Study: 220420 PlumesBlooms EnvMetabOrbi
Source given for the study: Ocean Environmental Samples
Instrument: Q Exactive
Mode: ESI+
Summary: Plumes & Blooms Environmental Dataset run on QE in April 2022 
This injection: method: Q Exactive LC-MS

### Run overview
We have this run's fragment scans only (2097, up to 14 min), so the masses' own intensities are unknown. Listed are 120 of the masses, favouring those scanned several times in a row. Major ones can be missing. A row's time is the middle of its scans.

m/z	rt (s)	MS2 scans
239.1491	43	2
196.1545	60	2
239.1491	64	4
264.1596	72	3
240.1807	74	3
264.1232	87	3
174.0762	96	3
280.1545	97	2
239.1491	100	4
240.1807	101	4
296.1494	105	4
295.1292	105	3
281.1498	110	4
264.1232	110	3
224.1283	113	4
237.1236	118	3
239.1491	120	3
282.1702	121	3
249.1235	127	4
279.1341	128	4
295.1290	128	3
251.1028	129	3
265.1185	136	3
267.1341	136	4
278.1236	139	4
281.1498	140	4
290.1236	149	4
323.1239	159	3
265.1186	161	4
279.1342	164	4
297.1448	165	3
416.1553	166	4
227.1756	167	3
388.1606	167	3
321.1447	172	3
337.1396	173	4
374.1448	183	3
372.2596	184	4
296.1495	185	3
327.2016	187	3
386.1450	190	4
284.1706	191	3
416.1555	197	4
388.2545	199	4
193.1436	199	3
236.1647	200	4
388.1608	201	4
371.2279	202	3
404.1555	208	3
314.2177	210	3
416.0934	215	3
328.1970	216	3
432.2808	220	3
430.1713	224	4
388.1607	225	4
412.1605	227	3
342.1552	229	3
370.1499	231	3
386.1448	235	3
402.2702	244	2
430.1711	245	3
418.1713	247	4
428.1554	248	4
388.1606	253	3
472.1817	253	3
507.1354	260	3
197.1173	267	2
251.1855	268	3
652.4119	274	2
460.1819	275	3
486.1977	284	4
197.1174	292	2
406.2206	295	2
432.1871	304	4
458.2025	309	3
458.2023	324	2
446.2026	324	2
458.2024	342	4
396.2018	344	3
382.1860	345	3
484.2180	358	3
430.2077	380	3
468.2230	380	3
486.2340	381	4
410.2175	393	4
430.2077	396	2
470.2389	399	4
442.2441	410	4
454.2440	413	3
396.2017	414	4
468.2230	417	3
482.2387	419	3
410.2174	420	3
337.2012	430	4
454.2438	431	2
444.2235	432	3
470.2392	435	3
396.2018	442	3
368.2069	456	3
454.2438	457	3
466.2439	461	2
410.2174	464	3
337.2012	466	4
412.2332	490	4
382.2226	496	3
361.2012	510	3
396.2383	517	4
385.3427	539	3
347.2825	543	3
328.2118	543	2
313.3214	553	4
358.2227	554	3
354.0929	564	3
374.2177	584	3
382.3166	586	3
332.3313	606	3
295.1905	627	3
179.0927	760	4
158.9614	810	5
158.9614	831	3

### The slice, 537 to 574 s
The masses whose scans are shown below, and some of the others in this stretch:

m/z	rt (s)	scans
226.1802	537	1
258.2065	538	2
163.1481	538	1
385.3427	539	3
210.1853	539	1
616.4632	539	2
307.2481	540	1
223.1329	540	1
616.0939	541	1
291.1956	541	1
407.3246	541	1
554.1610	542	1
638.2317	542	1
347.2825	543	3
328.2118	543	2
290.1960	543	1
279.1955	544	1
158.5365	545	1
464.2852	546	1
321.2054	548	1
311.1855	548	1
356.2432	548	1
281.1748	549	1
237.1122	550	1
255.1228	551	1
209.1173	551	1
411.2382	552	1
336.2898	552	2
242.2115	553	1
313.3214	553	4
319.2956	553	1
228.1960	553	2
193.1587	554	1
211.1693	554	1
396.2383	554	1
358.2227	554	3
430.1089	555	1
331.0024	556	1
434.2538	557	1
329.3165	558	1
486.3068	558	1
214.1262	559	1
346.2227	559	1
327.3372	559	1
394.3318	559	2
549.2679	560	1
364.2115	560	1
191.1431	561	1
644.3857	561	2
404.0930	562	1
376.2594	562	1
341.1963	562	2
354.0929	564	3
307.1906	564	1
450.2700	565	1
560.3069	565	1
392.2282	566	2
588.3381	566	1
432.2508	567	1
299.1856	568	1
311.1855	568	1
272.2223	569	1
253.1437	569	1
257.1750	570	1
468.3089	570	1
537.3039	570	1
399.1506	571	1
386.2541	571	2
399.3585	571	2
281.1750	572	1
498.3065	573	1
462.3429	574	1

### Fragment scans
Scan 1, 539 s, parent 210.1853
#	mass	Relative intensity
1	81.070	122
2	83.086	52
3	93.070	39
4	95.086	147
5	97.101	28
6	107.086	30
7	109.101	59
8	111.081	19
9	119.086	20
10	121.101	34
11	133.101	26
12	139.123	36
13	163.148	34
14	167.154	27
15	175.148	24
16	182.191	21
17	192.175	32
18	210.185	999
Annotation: The ion is C13H24NO+. Confidence 1.00.
Annotated peaks:
- 210.185 = precursor
- 192.175 = C13H22N+
- 182.191 = C12H24N+
- 175.148 = C13H19+
- 163.148 = C12H19+
- 133.101 = C10H13+
- 121.101 = C9H13+
- 111.081 = C7H11O+
- 109.101 = C8H13+
- 107.086 = C8H11+
- 97.101 = C7H13+
- 95.086 = C7H11+
- 93.070 = C7H9+
- 83.086 = C6H11+
- 81.070 = C6H9+

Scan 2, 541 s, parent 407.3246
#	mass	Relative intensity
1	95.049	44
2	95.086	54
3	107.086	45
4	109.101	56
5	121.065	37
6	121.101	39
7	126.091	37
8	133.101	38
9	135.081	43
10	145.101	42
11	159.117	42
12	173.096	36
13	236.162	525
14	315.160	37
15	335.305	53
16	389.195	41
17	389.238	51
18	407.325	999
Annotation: Ion C22H44N2NaO3+, likely [M+Na]+ of C22H44N2O3; structure open. Another ion of the same compound would help confirm this. Confidence 0.90.
Annotated peaks:
- 407.325 = precursor
- 335.305 = C19H40N2NaO+
- 236.162 = C12H23NNaO2+
- 173.096 = C12H13O+
- 159.117 = C12H15+
- 145.101 = C11H13+
- 135.081 = C9H11O+
- 133.101 = C10H13+
- 126.091 = C7H12NO+
- 121.101 = C9H13+
- 121.065 = C8H9O+
- 109.101 = C8H13+
- 107.086 = C8H11+
- 95.086 = C7H11+
- 95.049 = C6H7O+

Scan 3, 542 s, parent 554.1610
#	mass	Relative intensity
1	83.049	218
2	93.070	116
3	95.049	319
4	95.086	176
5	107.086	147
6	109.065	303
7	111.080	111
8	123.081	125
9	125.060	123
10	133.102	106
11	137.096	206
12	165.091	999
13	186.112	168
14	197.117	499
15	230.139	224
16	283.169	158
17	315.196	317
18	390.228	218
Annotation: By mass alone: 165.091 C10H13O2+, 137.096 C9H13O+, 133.102 C10H13+, 125.060 C7H9O2+, 123.081 C8H11O+, 111.080 C7H11O+, 109.065 C7H9O+, 107.086 C8H11+, 95.086 C7H11+, 95.049 C6H7O+, 93.070 C7H9+, 83.049 C5H7O+.

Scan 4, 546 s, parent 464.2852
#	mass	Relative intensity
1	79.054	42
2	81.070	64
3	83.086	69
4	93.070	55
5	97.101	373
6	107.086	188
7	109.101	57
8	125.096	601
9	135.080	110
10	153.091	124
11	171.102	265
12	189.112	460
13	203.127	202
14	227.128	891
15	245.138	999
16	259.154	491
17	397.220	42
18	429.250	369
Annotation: Ion C22H42NO9+, likely [M+NH4]+ of C22H38O9; structure open. Confidence 0.99.
Structure candidates for C22H38O9 [M+NH4]+, most likely first:
- COC(=O)CCCCCCCC(=O)OCC(O)COC(=O)CCCCCCCC(=O)O (in silico), p=0.05
- COC(=O)CCCCCCCC(=O)OC(CO)COC(=O)CCCCCCCC(=O)O (in silico), p=0.04
- COC(=O)CCCCCCCC(=O)OCC(CO)OC(=O)CCCCCCCC(=O)O (in silico), p=0.04
- none of these, p=0.87
Annotated peaks:
- 429.250 = C22H37O8+
- 259.154 = C13H23O5+
- 245.138 = C12H21O5+
- 227.128 = C12H19O4+
- 203.127 = C10H19O4+
- 189.112 = C9H17O4+
- 171.102 = C9H15O3+
- 153.091 = C9H13O2+
- 135.080 = C9H11O+
- 125.096 = C8H13O+
- 109.101 = C8H13+
- 107.086 = C8H11+
- 97.101 = C7H13+
- 93.070 = C7H9+
- 83.086 = C6H11+
- 81.070 = C6H9+
- 79.054 = C6H7+

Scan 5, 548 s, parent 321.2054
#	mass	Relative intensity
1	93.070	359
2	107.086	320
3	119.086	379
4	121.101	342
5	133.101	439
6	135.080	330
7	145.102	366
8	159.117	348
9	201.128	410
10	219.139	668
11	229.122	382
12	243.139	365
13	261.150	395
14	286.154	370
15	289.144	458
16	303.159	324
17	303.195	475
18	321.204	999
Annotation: The ion is C19H29O4+. Confidence 1.00.
Annotated peaks:
- 321.204 = precursor
- 303.195 = C19H27O3+
- 261.150 = C16H21O3+
- 243.139 = C16H19O2+
- 219.139 = C14H19O2+
- 201.128 = C14H17O+
- 159.117 = C12H15+
- 145.102 = C11H13+
- 135.080 = C9H11O+
- 133.101 = C10H13+
- 121.101 = C9H13+
- 119.086 = C9H11+
- 107.086 = C8H11+
- 93.070 = C7H9+

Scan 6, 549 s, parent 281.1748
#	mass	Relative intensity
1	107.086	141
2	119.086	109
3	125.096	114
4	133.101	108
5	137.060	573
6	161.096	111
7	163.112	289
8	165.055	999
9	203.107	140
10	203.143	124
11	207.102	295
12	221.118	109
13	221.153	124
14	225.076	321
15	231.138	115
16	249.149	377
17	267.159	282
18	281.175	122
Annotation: Ion C16H25O4+, likely [M+H]+ of C16H24O4; structure open. Confidence 0.85.
Annotated peaks:
- 281.175 = precursor
- 267.159 = C15H23O4+
- 249.149 = C15H21O3+
- 231.138 = C15H19O2+
- 221.153 = C14H21O2+
- 221.118 = C13H17O3+
- 207.102 = C12H15O3+
- 203.143 = C14H19O+
- 203.107 = C13H15O2+
- 165.055 = C9H9O3+
- 163.112 = C11H15O+
- 161.096 = C11H13O+
- 137.060 = C8H9O2+
- 133.101 = C10H13+
- 125.096 = C8H13O+
- 119.086 = C9H11+
- 107.086 = C8H11+

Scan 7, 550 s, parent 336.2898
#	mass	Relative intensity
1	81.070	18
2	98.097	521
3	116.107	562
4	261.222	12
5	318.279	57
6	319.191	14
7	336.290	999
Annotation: Ion C21H38NO2+, likely [M+H]+ of C21H37NO2; structure open. Confidence 0.98.
Annotated peaks:
- 336.290 = precursor
- 318.279 = C21H36NO+
- 116.107 = C6H14NO+
- 98.097 = C6H12N+

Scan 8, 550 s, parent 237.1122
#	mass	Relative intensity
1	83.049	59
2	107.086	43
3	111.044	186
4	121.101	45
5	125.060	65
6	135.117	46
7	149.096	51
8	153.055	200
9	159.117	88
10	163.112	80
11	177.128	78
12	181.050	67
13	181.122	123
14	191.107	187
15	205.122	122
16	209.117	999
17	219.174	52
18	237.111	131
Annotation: The ion is C13H17O4+. Confidence 0.99.
Annotated peaks:
- 237.111 = precursor
- 209.117 = C12H17O3+
- 191.107 = C12H15O2+
- 181.122 = C11H17O2+
- 181.050 = C9H9O4+
- 163.112 = C11H15O+
- 159.117 = C12H15+
- 153.055 = C8H9O3+
- 149.096 = C10H13O+
- 135.117 = C10H15+
- 125.060 = C7H9O2+
- 121.101 = C9H13+
- 111.044 = C6H7O2+
- 107.086 = C8H11+
- 83.049 = C5H7O+

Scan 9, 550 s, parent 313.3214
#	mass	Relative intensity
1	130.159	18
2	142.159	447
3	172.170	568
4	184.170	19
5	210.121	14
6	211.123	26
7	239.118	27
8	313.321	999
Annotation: Ion C19H41N2O+, likely [M+H]+ of C19H40N2O; structure open. Confidence 1.00.
Structure candidates for C19H40N2O [M+H]+, most likely first:
- CCCCCCCCNCCC(=O)NCCCCCCCC (in silico), p=0.10
- none of these, p=0.90
Annotated peaks:
- 313.321 = precursor
- 172.170 = C10H22NO+
- 142.159 = C9H20N+

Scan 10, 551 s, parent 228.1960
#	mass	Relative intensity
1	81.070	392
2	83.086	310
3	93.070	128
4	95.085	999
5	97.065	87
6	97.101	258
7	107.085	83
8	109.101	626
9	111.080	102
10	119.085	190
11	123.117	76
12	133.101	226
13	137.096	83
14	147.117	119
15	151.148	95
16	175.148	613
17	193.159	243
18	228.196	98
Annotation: The ion is C13H26NO2+. Confidence 1.00.
Annotated peaks:
- 228.196 = precursor
- 193.159 = C13H21O+
- 175.148 = C13H19+
- 151.148 = C11H19+
- 147.117 = C11H15+
- 133.101 = C10H13+
- 123.117 = C9H15+
- 119.085 = C9H11+
- 111.080 = C7H11O+
- 109.101 = C8H13+
- 107.085 = C8H11+
- 97.101 = C7H13+
- 97.065 = C6H9O+
- 95.085 = C7H11+
- 93.070 = C7H9+
- 83.086 = C6H11+
- 81.070 = C6H9+

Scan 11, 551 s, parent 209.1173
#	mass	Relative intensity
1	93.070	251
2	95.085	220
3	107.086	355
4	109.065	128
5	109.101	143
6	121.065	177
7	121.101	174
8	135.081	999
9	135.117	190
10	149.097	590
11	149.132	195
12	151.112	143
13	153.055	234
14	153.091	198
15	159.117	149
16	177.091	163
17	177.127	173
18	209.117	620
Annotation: The ion is C12H17O3+. Confidence 1.00.
Annotated peaks:
- 209.117 = precursor
- 177.091 = C11H13O2+
- 153.091 = C9H13O2+
- 153.055 = C8H9O3+
- 151.112 = C10H15O+
- 149.097 = C10H13O+
- 135.117 = C10H15+
- 135.081 = C9H11O+
- 121.101 = C9H13+
- 121.065 = C8H9O+
- 109.101 = C8H13+
- 109.065 = C7H9O+
- 107.086 = C8H11+
- 95.085 = C7H11+
- 93.070 = C7H9+

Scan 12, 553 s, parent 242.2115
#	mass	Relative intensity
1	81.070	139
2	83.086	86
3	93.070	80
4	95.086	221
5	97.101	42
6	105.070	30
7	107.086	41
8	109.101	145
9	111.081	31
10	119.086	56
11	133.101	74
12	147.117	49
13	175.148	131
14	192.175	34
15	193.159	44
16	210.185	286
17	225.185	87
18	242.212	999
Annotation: The ion is C14H28NO2+. Confidence 1.00.
Annotated peaks:
- 242.212 = precursor
- 225.185 = C14H25O2+
- 210.185 = C13H24NO+
- 193.159 = C13H21O+
- 192.175 = C13H22N+
- 175.148 = C13H19+
- 147.117 = C11H15+
- 133.101 = C10H13+
- 119.086 = C9H11+
- 111.081 = C7H11O+
- 109.101 = C8H13+
- 107.086 = C8H11+
- 105.070 = C8H9+
- 97.101 = C7H13+
- 95.086 = C7H11+
- 93.070 = C7H9+
- 83.086 = C6H11+
- 81.070 = C6H9+

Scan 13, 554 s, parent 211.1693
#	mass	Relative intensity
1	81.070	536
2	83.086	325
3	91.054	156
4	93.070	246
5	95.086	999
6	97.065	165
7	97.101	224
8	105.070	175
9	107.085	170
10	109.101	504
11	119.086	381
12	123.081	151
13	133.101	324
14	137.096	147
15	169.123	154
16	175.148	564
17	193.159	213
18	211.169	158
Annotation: The ion is C13H23O2+. Confidence 1.00.
Annotated peaks:
- 211.169 = precursor
- 193.159 = C13H21O+
- 175.148 = C13H19+
- 169.123 = C10H17O2+
- 137.096 = C9H13O+
- 133.101 = C10H13+
- 123.081 = C8H11O+
- 109.101 = C8H13+
- 107.085 = C8H11+
- 105.070 = C8H9+
- 97.101 = C7H13+
- 97.065 = C6H9O+
- 95.086 = C7H11+
- 93.070 = C7H9+
- 91.054 = C7H7+
- 83.086 = C6H11+
- 81.070 = C6H9+

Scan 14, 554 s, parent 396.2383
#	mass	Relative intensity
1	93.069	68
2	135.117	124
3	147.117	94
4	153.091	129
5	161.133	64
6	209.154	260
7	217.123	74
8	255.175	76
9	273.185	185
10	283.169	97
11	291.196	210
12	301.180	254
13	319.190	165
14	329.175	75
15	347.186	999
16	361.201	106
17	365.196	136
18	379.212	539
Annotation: Ion C21H34NO6+, likely [M+NH4]+ of C21H30O6; structure open. Confidence 0.97.
Annotated peaks:
- 379.212 = C21H31O6+
- 365.196 = C20H29O6+
- 361.201 = C21H29O5+
- 347.186 = C20H27O5+
- 329.175 = C20H25O4+
- 319.190 = C19H27O4+
- 301.180 = C19H25O3+
- 291.196 = C18H27O3+
- 283.169 = C19H23O2+
- 273.185 = C18H25O2+
- 255.175 = C18H23O+
- 217.123 = C14H17O2+
- 209.154 = C13H21O2+
- 161.133 = C12H17+
- 153.091 = C9H13O2+
- 147.117 = C11H15+
- 135.117 = C10H15+

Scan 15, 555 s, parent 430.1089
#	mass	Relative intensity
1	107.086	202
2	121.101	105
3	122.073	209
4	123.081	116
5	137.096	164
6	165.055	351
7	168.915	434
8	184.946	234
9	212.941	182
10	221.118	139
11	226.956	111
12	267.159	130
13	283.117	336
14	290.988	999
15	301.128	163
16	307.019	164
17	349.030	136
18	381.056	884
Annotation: By mass alone: 137.096 C9H13O+, 123.081 C8H11O+, 121.101 C9H13+, 107.086 C8H11+.

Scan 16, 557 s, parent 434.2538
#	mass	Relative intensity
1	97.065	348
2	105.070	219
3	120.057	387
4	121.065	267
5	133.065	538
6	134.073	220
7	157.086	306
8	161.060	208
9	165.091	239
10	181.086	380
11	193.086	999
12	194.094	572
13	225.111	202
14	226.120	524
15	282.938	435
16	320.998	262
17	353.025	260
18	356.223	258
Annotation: The ion is C24H36NO6+. Confidence 0.98.
Annotated peaks:
- 356.223 = C22H30NO3+
- 226.120 = C12H18O4+•
- 194.094 = C11H14O3+•
- 193.086 = C11H13O3+
- 181.086 = C10H13O3+
- 165.091 = C10H13O2+
- 161.060 = C10H9O2+
- 157.086 = C8H13O3+
- 134.073 = C9H10O+•
- 133.065 = C9H9O+
- 121.065 = C8H9O+
- 120.057 = C8H8O+•
- 105.070 = C8H9+
- 97.065 = C6H9O+

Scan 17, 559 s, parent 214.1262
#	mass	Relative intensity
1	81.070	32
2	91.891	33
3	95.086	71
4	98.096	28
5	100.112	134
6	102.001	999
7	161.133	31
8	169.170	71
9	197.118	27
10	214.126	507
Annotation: The ion is C11H20NOS+. Confidence 1.00.
Annotated peaks:
- 214.126 = precursor
- 102.001 = C3H4NOS+
- 100.112 = C6H14N+
- 95.086 = C7H11+

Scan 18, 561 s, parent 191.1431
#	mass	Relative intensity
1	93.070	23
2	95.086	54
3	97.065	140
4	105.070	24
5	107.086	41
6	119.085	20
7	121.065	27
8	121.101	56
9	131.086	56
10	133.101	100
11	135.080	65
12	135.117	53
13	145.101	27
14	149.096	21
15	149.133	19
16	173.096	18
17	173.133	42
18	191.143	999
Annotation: The ion is C13H19O+. Confidence 1.00.
Annotated peaks:
- 191.143 = precursor
- 173.133 = C13H17+
- 149.133 = C11H17+
- 149.096 = C10H13O+
- 145.101 = C11H13+
- 135.117 = C10H15+
- 135.080 = C9H11O+
- 133.101 = C10H13+
- 131.086 = C10H11+
- 121.101 = C9H13+
- 121.065 = C8H9O+
- 119.085 = C9H11+
- 107.086 = C8H11+
- 105.070 = C8H9+
- 97.065 = C6H9O+
- 95.086 = C7H11+
- 93.070 = C7H9+

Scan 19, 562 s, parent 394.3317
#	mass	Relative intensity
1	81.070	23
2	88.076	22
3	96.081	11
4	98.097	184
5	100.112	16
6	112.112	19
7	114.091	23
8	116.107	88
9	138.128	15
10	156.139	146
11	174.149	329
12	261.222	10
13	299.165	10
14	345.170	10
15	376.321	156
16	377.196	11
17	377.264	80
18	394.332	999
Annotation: Tentative composition C24H44NO3+. Confidence 0.88.
Annotated peaks:
- 394.332 = precursor
- 376.321 = C24H42NO2+
- 174.149 = C9H20NO2+
- 156.139 = C9H18NO+
- 138.128 = C9H16N+
- 116.107 = C6H14NO+
- 114.091 = C6H12NO+
- 112.112 = C7H14N+
- 100.112 = C6H14N+
- 98.097 = C6H12N+
- 88.076 = C4H10NO+
- 81.070 = C6H9+

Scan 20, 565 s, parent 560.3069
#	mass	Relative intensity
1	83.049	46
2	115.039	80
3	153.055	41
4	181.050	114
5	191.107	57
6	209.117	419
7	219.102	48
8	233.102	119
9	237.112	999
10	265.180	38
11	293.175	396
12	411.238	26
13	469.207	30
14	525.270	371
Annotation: Ion C27H46NO11+, likely [M+NH4]+ of C27H42O11; structure open. Confidence 0.95.
Annotated peaks:
- 525.270 = C27H41O10+
- 293.175 = C17H25O4+
- 237.112 = C13H17O4+
- 233.102 = C10H17O6+
- 219.102 = C13H15O3+
- 209.117 = C12H17O3+
- 191.107 = C12H15O2+
- 181.050 = C9H9O4+
- 153.055 = C8H9O3+
- 115.039 = C5H7O3+
- 83.049 = C5H7O+

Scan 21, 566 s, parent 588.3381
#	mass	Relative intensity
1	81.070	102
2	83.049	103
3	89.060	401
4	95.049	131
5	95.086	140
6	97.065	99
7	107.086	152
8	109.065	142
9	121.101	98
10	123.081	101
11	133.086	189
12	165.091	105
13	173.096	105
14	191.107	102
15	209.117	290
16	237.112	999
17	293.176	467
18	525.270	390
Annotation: Ion C29H50NO11+, likely [M+NH4]+ of C29H46O11; structure open. Confidence 0.84.
Annotated peaks:
- 525.270 = C27H41O10+
- 293.176 = C17H25O4+
- 237.112 = C13H17O4+
- 209.117 = C12H17O3+
- 191.107 = C12H15O2+
- 173.096 = C12H13O+
- 165.091 = C10H13O2+
- 133.086 = C6H13O3+
- 123.081 = C8H11O+
- 121.101 = C9H13+
- 109.065 = C7H9O+
- 107.086 = C8H11+
- 97.065 = C6H9O+
- 95.086 = C7H11+
- 95.049 = C6H7O+
- 89.060 = C4H9O2+
- 83.049 = C5H7O+
- 81.070 = C6H9+

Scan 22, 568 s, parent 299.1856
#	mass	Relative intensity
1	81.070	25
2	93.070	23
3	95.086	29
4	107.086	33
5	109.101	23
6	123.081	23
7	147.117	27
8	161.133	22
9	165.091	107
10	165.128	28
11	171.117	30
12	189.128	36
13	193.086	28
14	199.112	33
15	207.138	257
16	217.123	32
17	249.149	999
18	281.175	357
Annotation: The ion is C16H27O5+. Confidence 1.00.
Annotated peaks:
- 281.175 = C16H25O4+
- 249.149 = C15H21O3+
- 207.138 = C13H19O2+
- 165.091 = C10H13O2+

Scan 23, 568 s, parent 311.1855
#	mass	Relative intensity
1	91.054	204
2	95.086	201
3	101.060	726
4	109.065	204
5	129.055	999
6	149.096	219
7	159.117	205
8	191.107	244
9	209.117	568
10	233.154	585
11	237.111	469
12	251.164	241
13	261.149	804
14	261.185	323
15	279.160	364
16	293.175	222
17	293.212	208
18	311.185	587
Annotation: The ion is C17H27O5+. Confidence 0.90.
Annotated peaks:
- 311.185 = precursor
- 293.175 = C17H25O4+
- 279.160 = C16H23O4+
- 261.149 = C16H21O3+
- 251.164 = C15H23O3+
- 233.154 = C15H21O2+
- 209.117 = C12H17O3+
- 191.107 = C12H15O2+
- 159.117 = C12H15+
- 149.096 = C10H13O+
- 129.055 = C6H9O3+
- 109.065 = C7H9O+
- 101.060 = C5H9O2+
- 95.086 = C7H11+
- 91.054 = C7H7+

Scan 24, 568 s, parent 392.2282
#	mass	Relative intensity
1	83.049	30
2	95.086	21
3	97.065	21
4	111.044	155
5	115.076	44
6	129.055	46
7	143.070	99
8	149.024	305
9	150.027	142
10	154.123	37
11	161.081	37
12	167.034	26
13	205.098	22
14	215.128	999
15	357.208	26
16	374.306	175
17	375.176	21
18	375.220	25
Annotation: Ion C18H34NO8+, likely [M+NH4]+ of C18H30O8; structure open. Confidence 0.98.
Annotated peaks:
- 215.128 = C11H19O4+
- 149.024 = C8H5O3+
- 143.070 = C7H11O3+
- 129.055 = C6H9O3+
- 115.076 = C6H11O2+
- 111.044 = C6H7O2+

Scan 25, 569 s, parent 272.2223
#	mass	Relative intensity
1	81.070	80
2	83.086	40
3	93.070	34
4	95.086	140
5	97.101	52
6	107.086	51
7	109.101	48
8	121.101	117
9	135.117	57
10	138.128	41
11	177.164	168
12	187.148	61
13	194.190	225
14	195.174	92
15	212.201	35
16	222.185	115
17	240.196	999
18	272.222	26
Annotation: The ion is C15H30NO3+. Confidence 1.00.
Annotated peaks:
- 272.222 = precursor
- 240.196 = C14H26NO2+
- 222.185 = C14H24NO+
- 195.174 = C13H23O+
- 194.190 = C13H24N+
- 187.148 = C14H19+
- 177.164 = C13H21+
- 138.128 = C9H16N+
- 135.117 = C10H15+
- 121.101 = C9H13+
- 109.101 = C8H13+
- 107.086 = C8H11+
- 97.101 = C7H13+
- 95.086 = C7H11+
- 83.086 = C6H11+
- 81.070 = C6H9+

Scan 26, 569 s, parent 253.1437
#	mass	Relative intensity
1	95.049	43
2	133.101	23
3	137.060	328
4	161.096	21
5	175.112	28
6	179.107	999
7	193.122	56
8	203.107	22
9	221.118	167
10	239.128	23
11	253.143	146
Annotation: Ion C14H21O4+, likely [M+H]+ of C14H20O4; structure open. Confidence 0.90.
Annotated peaks:
- 253.143 = precursor
- 221.118 = C13H17O3+
- 193.122 = C12H17O2+
- 179.107 = C11H15O2+
- 137.060 = C8H9O2+
- 95.049 = C6H7O+

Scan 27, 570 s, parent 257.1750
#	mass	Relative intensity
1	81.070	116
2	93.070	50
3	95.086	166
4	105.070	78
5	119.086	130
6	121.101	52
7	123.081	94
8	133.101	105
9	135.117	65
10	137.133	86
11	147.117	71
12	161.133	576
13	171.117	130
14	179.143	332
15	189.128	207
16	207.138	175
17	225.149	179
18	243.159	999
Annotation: The ion is C14H25O4+. Confidence 1.00.
Annotated peaks:
- 243.159 = C13H23O4+
- 225.149 = C13H21O3+
- 207.138 = C13H19O2+
- 189.128 = C13H17O+
- 179.143 = C12H19O+
- 171.117 = C13H15+
- 161.133 = C12H17+
- 147.117 = C11H15+
- 137.133 = C10H17+
- 135.117 = C10H15+
- 133.101 = C10H13+
- 123.081 = C8H11O+
- 121.101 = C9H13+
- 119.086 = C9H11+
- 105.070 = C8H9+
- 95.086 = C7H11+
- 93.070 = C7H9+
- 81.070 = C6H9+

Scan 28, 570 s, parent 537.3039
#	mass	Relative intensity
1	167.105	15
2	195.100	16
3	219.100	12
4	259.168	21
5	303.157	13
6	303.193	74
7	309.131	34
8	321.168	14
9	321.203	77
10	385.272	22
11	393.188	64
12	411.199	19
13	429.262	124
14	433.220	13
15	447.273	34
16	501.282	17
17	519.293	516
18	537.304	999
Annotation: Ion C27H46NaO9+, likely [M+Na]+ of C27H46O9; structure open. Confidence 0.98.
Annotated peaks:
- 537.304 = precursor
- 519.293 = C27H44NaO8+
- 447.273 = C24H40NaO6+
- 429.262 = C24H38NaO5+
- 393.188 = C19H30NaO7+
- 385.272 = C23H38NaO3+
- 321.203 = C17H30NaO4+
- 309.131 = C14H22NaO6+
- 303.193 = C17H28NaO3+

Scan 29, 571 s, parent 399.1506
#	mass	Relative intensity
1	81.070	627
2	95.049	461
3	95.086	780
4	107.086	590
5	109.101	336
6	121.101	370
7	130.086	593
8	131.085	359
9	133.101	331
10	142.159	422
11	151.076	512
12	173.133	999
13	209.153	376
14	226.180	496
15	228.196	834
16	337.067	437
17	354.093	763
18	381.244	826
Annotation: Neutral losses: C2H7N to 354.093. By mass alone: 173.133 C13H17+, 151.076 C9H11O2+, 142.159 C9H20N+, 133.101 C10H13+, 131.085 C10H11+, 130.086 C6H12NO2+, 121.101 C9H13+, 109.101 C8H13+, 107.086 C8H11+, 95.086 C7H11+, 95.049 C6H7O+, 81.070 C6H9+.

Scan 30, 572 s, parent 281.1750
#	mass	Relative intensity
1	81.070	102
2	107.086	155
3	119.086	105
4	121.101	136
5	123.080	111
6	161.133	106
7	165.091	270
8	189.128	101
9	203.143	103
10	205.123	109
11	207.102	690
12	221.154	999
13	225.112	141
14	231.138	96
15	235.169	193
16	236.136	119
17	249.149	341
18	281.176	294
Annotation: Ion C16H25O4+, likely [M+H]+ of C16H24O4; structure open. Confidence 0.86.
Annotated peaks:
- 281.176 = precursor
- 249.149 = C15H21O3+
- 235.169 = C15H23O2+
- 231.138 = C15H19O2+
- 225.112 = C12H17O4+
- 221.154 = C14H21O2+
- 207.102 = C12H15O3+
- 205.123 = C13H17O2+
- 203.143 = C14H19O+
- 189.128 = C13H17O+
- 165.091 = C10H13O2+
- 161.133 = C12H17+
- 123.080 = C8H11O+
- 121.101 = C9H13+
- 119.086 = C9H11+
- 107.086 = C8H11+
- 81.070 = C6H9+

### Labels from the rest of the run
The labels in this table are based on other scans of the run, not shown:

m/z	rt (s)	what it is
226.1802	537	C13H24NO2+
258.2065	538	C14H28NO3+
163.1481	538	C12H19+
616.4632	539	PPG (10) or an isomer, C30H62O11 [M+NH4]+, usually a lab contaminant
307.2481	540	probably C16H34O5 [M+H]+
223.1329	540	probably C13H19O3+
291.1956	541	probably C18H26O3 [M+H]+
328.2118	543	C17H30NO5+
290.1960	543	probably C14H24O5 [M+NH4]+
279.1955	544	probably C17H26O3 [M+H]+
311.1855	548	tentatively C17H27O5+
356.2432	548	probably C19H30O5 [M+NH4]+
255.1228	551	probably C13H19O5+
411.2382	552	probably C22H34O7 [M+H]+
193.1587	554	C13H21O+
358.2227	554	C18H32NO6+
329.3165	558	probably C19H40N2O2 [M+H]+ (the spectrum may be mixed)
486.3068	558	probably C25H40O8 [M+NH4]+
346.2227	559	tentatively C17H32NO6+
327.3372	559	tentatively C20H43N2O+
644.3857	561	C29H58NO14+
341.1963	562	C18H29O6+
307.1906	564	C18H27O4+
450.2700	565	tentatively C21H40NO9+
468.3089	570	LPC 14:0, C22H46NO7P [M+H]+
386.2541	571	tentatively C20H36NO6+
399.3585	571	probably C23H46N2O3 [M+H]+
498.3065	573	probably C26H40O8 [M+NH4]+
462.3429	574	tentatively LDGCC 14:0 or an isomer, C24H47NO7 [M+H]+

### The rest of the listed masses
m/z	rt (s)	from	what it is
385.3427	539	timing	probably [M+H]+ of the molecule that gives 407.3246 (C22H44N2O3)
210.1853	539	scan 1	C13H24NO+
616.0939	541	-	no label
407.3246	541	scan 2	probably C22H44N2O3 [M+Na]+
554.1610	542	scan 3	no label
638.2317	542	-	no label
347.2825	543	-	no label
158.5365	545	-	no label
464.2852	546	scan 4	probably C22H38O9 [M+NH4]+
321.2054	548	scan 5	C19H29O4+
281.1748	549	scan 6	probably C16H24O4 [M+H]+
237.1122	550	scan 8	C13H17O4+
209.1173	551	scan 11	C12H17O3+
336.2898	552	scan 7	probably C21H37NO2 [M+H]+
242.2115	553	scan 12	C14H28NO2+
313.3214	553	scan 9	probably C19H40N2O [M+H]+
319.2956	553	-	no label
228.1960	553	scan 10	C13H26NO2+
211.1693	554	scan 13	C13H23O2+
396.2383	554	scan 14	probably C21H30O6 [M+NH4]+
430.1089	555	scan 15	no label
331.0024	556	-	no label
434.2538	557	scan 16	C24H36NO6+
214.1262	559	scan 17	C11H20NOS+
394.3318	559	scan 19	tentatively C24H44NO3+
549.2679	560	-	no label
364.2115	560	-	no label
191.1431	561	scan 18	C13H19O+
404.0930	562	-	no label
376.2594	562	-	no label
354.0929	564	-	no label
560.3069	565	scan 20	probably C27H42O11 [M+NH4]+
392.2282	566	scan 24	probably C18H30O8 [M+NH4]+
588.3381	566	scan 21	probably C29H46O11 [M+NH4]+
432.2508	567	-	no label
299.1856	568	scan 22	C16H27O5+
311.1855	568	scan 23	C17H27O5+
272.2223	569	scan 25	C15H30NO3+
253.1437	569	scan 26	probably C14H20O4 [M+H]+
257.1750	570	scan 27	C14H25O4+
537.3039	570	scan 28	probably C27H46O9 [M+Na]+
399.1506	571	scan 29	no label
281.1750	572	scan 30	probably C16H24O4 [M+H]+

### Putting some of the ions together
- At 541 s, 2 masses probably come from one molecule, C22H44N2O3: 407.3246 [M+Na]+ and 385.3427 [M+H]+.